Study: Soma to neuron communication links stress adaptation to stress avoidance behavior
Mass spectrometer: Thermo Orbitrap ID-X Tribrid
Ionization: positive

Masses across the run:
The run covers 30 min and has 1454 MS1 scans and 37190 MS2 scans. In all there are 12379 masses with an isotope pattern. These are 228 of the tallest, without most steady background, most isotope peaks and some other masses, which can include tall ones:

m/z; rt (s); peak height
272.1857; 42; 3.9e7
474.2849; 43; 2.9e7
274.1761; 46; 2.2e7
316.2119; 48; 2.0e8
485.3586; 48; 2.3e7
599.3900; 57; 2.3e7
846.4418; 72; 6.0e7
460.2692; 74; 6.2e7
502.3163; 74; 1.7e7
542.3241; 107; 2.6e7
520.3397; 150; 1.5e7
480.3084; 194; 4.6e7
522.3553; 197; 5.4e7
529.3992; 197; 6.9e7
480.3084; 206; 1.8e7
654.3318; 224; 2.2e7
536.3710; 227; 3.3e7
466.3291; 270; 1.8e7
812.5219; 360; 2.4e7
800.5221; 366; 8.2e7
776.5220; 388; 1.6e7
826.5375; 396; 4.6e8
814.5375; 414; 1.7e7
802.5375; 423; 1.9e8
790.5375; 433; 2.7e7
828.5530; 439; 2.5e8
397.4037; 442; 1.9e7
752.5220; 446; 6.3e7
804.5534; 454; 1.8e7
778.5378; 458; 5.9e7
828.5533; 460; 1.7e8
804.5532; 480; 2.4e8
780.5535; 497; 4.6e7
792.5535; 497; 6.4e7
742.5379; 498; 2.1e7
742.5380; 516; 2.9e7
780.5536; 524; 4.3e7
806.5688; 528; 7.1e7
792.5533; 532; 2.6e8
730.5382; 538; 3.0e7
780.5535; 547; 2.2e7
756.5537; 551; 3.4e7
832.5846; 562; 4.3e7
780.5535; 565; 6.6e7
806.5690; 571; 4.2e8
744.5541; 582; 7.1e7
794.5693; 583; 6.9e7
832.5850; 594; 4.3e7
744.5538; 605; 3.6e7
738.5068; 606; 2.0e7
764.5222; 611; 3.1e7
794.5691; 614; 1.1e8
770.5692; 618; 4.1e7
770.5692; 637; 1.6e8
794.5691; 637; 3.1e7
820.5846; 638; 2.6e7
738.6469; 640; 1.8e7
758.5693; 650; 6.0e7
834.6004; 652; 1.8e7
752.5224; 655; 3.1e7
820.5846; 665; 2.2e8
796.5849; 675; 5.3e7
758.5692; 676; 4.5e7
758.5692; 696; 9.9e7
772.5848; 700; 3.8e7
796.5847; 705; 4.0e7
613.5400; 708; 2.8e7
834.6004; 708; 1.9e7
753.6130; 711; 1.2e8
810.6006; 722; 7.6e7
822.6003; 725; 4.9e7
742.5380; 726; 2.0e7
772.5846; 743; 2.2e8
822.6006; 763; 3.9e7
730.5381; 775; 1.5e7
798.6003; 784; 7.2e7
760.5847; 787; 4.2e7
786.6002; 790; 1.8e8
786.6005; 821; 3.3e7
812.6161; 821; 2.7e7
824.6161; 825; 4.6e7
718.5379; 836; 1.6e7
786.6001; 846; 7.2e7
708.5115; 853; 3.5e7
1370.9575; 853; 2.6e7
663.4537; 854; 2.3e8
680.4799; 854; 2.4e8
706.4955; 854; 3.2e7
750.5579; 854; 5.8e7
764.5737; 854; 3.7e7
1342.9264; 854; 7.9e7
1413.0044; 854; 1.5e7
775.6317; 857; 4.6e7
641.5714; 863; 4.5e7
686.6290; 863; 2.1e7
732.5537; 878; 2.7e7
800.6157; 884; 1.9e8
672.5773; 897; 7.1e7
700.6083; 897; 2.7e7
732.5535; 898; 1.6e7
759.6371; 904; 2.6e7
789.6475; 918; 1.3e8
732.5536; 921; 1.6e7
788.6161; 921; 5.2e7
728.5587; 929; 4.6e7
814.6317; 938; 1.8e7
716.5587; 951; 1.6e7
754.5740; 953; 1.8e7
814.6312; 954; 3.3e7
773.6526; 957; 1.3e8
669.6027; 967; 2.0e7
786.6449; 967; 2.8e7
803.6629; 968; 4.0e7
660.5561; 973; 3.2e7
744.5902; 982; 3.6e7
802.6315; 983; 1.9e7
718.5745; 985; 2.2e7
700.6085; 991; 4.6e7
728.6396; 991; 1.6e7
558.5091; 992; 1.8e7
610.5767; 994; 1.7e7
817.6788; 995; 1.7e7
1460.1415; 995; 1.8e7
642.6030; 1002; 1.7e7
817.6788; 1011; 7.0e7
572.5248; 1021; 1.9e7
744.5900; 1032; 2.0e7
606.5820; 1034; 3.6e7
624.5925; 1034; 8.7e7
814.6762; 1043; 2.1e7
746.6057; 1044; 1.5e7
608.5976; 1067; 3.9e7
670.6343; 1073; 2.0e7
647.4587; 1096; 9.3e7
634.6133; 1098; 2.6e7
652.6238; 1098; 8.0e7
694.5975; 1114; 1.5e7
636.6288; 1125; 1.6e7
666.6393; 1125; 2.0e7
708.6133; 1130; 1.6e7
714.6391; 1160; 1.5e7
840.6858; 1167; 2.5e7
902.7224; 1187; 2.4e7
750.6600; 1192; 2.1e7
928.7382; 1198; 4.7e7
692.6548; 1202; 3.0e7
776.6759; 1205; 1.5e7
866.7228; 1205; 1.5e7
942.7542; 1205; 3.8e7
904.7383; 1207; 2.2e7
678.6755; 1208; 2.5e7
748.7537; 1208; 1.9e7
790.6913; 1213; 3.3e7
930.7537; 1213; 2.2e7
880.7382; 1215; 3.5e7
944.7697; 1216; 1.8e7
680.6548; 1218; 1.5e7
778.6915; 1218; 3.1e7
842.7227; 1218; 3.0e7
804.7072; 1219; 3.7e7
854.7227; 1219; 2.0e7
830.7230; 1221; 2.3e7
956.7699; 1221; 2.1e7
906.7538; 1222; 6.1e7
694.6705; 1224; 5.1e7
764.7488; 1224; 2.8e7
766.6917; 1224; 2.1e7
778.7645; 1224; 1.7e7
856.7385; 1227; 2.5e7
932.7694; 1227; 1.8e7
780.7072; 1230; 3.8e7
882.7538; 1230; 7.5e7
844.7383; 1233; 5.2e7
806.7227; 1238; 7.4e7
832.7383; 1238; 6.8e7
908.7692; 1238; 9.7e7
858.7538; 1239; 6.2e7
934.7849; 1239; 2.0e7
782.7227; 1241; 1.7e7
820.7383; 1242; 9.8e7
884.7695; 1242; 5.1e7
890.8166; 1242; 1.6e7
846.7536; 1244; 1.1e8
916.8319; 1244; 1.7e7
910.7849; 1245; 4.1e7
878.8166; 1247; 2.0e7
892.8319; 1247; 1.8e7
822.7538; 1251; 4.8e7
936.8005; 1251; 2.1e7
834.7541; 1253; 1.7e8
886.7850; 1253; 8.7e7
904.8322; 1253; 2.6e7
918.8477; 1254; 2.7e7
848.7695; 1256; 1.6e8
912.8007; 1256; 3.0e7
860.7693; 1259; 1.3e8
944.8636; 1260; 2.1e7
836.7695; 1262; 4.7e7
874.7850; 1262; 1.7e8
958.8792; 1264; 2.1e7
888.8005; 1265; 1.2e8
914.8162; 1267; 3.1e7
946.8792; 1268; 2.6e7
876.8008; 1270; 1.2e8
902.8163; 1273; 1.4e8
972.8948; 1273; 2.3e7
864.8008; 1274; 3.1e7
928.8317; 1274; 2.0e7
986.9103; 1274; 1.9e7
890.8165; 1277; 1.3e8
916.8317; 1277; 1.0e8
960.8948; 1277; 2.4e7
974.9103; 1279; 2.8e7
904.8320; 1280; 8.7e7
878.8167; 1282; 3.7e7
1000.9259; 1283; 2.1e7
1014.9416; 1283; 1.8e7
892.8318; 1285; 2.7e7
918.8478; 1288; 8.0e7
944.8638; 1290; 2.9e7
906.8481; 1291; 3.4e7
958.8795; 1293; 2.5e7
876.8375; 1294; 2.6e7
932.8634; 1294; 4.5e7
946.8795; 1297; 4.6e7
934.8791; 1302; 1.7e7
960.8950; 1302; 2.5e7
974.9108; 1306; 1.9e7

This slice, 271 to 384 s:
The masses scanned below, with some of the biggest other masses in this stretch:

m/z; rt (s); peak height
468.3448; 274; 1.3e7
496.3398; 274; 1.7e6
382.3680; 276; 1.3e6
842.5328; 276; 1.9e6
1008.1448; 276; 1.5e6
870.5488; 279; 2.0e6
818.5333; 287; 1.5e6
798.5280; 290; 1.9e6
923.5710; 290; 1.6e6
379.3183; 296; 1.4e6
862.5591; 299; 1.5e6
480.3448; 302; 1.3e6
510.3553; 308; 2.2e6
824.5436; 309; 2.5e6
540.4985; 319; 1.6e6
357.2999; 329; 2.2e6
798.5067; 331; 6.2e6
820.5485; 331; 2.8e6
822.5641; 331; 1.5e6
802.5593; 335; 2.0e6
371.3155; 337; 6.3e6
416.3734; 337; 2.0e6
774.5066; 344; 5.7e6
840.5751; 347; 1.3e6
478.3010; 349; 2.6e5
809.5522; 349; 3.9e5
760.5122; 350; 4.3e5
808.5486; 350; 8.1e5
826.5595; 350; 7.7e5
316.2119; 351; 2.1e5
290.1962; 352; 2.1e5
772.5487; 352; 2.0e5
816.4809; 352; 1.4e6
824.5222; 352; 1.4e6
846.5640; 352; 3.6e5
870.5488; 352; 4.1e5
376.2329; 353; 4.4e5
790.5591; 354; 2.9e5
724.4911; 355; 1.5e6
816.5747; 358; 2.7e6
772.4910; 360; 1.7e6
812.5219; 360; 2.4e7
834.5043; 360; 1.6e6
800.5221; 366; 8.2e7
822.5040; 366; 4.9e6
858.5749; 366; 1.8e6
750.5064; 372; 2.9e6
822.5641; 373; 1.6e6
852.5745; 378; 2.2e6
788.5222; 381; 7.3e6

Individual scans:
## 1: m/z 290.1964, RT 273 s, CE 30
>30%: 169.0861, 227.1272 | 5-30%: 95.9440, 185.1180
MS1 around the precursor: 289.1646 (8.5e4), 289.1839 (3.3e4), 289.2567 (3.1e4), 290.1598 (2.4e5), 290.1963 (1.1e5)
Best ion formula, uncertain: C14H28NO5+. A better scan would help confirm this. Much of the strong signal is not assigned to this ion. The spectrum may be mixed.

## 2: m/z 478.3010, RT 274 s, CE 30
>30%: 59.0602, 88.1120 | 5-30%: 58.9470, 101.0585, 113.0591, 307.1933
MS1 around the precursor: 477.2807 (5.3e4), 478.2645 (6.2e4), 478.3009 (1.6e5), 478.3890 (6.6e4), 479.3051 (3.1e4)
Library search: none. Formula: undetermined. Fragments with one fitting formula: 113.0591 C6H9O2+, 88.1120 C5H14N+, 59.0602 C2H7N2+. The spectrum may be mixed.

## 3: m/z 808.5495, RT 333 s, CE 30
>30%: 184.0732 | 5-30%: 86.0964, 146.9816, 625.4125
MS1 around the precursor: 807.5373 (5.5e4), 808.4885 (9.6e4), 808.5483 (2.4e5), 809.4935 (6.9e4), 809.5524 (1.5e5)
Best ion formula, uncertain: C45H79NO9P+.
Peak assignments:
- 86.0964: C5H12N+
- 184.0732: C5H15NO4P+

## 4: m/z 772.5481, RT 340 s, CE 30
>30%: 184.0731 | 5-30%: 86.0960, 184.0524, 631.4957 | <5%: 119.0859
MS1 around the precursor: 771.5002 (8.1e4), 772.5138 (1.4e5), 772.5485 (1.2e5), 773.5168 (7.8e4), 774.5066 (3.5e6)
Likely the lipid PC 34:3;O (C42H78NO9P, [M+H]+). The spectrum may be mixed.
Peak assignments:
- 86.0960: C5H12N+
- 119.0859: C9H11+
- 184.0731: C5H15NO4P+

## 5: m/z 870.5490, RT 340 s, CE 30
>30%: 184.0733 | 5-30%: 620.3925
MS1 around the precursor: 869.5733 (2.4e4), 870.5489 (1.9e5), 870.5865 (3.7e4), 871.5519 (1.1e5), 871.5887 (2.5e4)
Best ion formula, uncertain: C46H81NO12P+. A better scan would help confirm this.
Chance of each structure for C46H81NO12P [M+H]+:
- CCCCCC(O)C=CC1C(=O)CC(O)C1CCCCCCC(=O)OC(COC(=O)CCCCCCCCc1oc(CCC)c(C)c1C)COP(=O)(O)OCC[N+](C)(C)C, p=0.09
- CCCCCC(O)C=CC1C(=O)CC(O)C1CCCCCCC(=O)OCC(COP(=O)(O)OCC[N+](C)(C)C)OC(=O)CCCCCCCCc1oc(CCC)c(C)c1C, p=0.05
- other, p=0.86
Peak assignments:
- 184.0733: C5H15NO4P+
- 620.3925: C31H59NO9P+

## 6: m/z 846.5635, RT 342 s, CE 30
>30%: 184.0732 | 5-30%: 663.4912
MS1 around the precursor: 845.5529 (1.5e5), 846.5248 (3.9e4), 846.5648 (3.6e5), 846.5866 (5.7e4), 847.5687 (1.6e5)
Ion formula C46H82NNaO9P+; adduct and structure open. This ion alone may not settle the call.
Peak assignments:
- 663.4912: C34H73NaO8P+ (loss of C12H9NO)

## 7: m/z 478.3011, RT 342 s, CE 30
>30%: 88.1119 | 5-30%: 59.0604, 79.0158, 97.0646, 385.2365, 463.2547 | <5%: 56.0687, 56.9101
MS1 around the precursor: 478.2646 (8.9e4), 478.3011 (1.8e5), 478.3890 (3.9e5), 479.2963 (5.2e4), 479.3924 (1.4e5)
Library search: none. Tentative formulas, best first: C23H44NO9+, score 0.35. Fragments with one fitting formula: 97.0646 C6H9O+, 88.1119 C5H14N+, 59.0604 C2H7N2+. The spectrum may be mixed.

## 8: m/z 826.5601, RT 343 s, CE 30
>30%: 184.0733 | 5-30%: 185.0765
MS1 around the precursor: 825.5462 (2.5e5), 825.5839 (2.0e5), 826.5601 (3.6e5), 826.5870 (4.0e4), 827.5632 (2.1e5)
Best ion formula, uncertain: C45H81NO10P+.
Chance of each structure for C45H80NO10P [M+H]+:
- CCCCCCCCCCCCCCCCC(=O)OCC(COP(=O)([O-])OCC[N+](C)(C)C)OC(=O)CCCC=CCC1C=CC(=O)C1C=CC(O)CCCCC, p=0.13
- CCCCCCCCCCCCCCCCC(=O)OC(COC(=O)CCCC=CCC1C=CC(=O)C1C=CC(O)CCCCC)COP(=O)([O-])OCC[N+](C)(C)C, p=0.07
- other, p=0.80
Peak assignments:
- 184.0733: C5H15NO4P+

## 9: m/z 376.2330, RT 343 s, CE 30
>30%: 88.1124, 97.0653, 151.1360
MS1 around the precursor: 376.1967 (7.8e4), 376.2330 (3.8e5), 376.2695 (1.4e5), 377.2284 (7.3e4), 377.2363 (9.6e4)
Ion formula C18H34NO7+; adduct and structure open. A better scan would help confirm this.
Peak assignments:
- 88.1124: C5H14N+
- 97.0653: C6H9O+

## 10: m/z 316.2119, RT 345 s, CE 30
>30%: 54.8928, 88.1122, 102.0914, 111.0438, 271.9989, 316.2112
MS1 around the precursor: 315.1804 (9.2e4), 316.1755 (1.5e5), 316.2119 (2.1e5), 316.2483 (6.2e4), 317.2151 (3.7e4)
Best ion formula, uncertain: C16H30NO5+. The spectrum may be mixed.
Peak assignments:
- 88.1122: C5H14N+
- 102.0914: C5H12NO+
- 111.0438: C6H7O2+
- 316.2112: precursor

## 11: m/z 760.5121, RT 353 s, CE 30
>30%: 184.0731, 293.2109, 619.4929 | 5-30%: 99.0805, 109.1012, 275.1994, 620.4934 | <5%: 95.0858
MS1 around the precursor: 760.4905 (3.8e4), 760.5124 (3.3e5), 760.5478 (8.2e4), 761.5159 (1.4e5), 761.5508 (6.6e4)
Ion formula C40H75NO10P+; adduct and structure open.
Peak assignments:
- 95.0858: C7H11+
- 99.0805: C6H11O+
- 109.1012: C8H13+
- 184.0731: C5H15NO4P+
- 275.1994: C18H27O2+
- 293.2109: C18H29O3+
- 619.4929: C38H67O6+ (loss of C2H8NO4P)

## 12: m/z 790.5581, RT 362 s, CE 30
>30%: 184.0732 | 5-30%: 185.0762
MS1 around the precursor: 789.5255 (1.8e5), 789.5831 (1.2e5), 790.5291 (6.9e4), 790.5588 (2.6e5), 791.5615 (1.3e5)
Likely formula C42H80NO10P ([M+H]+, ion C42H81NO10P+).
Peak assignments:
- 184.0732: C5H15NO4P+

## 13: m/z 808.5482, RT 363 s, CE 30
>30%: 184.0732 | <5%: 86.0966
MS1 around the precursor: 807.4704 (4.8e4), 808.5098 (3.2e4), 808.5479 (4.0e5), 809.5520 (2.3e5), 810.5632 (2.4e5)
Best ion formula, uncertain: C45H79NO9P+.
Peak assignments:
- 86.0966: C5H12N+
- 184.0732: C5H15NO4P+

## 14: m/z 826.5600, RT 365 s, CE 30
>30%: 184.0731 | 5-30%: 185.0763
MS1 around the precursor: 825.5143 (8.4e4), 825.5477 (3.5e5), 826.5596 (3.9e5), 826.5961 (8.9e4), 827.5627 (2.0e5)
Best ion formula, uncertain: C45H81NO10P+.
Chance of each structure for C45H80NO10P [M+H]+:
- CCCCCCCCCCCCCCCCC(=O)OCC(COP(=O)([O-])OCC[N+](C)(C)C)OC(=O)CCCC=CCC1C=CC(=O)C1C=CC(O)CCCCC, p=0.13
- CCCCCCCCCCCCCCCCC(=O)OC(COC(=O)CCCC=CCC1C=CC(=O)C1C=CC(O)CCCCC)COP(=O)([O-])OCC[N+](C)(C)C, p=0.07
- other, p=0.80
Peak assignments:
- 184.0731: C5H15NO4P+

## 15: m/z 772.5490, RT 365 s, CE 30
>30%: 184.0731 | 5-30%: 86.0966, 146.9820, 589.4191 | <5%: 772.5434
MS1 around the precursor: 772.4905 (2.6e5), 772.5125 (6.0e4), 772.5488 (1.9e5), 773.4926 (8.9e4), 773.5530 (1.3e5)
Likely the lipid PC 34:3;O (C42H78NO9P, [M+H]+). The spectrum may be mixed.
Peak assignments:
- 86.0966: C5H12N+
- 184.0731: C5H15NO4P+
- 772.5434: precursor

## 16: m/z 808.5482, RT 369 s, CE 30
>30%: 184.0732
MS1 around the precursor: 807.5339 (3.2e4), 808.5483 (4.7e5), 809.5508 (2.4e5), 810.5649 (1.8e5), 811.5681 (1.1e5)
Best ion formula, uncertain: C45H79NO9P+.
Peak assignments:
- 184.0732: C5H15NO4P+

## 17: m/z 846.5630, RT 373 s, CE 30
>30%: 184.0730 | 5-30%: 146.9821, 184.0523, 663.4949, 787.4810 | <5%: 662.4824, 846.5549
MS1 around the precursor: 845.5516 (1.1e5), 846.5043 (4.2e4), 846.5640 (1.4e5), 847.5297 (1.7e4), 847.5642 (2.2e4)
Best ion formula, uncertain: C46H82NNaO9P+. This ion alone may not settle the call.
Peak assignments:
- 146.9821: C2H5NaO4P+
- 846.5549: precursor

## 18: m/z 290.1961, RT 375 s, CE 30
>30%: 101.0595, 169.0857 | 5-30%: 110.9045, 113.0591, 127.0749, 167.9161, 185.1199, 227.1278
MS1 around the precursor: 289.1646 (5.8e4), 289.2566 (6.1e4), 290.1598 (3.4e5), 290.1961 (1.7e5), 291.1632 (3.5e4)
Likely formula C14H24O5 ([M+NH4]+, ion C14H28NO5+). Much of the strong signal is not assigned to this ion. The spectrum may be mixed.

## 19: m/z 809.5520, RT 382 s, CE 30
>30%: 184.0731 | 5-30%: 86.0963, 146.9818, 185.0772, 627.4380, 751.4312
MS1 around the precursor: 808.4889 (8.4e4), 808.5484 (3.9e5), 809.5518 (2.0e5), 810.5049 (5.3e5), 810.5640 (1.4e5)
Best ion formula, uncertain: C45H79NO9P+.

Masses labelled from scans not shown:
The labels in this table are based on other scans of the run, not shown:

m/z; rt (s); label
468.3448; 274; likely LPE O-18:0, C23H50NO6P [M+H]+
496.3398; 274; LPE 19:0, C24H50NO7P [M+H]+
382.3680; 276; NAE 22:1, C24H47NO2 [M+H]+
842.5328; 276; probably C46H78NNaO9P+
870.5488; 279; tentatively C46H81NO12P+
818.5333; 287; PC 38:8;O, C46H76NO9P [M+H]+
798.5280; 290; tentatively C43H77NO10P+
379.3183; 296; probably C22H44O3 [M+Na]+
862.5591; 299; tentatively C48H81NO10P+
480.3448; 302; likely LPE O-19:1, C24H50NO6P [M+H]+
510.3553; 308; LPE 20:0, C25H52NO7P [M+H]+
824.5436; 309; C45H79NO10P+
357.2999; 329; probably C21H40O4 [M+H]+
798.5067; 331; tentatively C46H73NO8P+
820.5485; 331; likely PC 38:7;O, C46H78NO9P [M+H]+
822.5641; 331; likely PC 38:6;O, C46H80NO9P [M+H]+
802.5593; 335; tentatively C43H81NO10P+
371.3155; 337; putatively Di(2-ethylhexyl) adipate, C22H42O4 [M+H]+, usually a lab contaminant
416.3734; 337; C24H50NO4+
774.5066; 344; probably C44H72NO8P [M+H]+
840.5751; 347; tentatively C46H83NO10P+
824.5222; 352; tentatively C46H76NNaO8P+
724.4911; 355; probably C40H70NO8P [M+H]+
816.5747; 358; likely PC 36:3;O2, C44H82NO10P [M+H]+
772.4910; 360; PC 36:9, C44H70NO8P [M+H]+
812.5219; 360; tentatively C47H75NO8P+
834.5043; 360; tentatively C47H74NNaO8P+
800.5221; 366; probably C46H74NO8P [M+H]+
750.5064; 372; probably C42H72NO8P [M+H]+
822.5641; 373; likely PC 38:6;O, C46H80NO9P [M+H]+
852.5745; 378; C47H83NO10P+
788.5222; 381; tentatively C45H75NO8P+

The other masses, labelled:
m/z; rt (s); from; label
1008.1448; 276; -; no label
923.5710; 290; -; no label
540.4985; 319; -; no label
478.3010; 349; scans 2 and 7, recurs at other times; no label (perhaps background, or a peak's tail)
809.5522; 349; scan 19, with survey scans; probably an isotope peak of 808.5486
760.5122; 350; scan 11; C40H75NO10P+
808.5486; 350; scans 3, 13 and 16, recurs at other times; tentatively C45H79NO9P+ (perhaps background, or a peak's tail)
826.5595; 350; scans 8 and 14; tentatively C45H81NO10P+
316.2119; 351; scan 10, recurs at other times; tentatively C16H30NO5+ (the spectrum may be mixed) (perhaps background, or a peak's tail)
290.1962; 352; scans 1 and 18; probably C14H24O5 [M+NH4]+ (the spectrum may be mixed)
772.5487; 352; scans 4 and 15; likely PC 34:3;O, C42H78NO9P [M+H]+ (the spectrum may be mixed)
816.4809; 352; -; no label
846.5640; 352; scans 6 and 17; probably C46H82NNaO9P+
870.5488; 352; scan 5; tentatively C46H81NO12P+
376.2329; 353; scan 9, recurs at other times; probably C18H34NO7+ (perhaps background, or a peak's tail)
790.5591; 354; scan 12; probably C42H80NO10P [M+H]+
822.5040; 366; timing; probably [M+Na]+ of the molecule that gives 800.5221 (C46H74NO8P)
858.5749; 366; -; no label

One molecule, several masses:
- At 366 s, 2 masses probably come from one molecule, C46H74NO8P: 800.5221 [M+H]+ and 822.5040 [M+Na]+.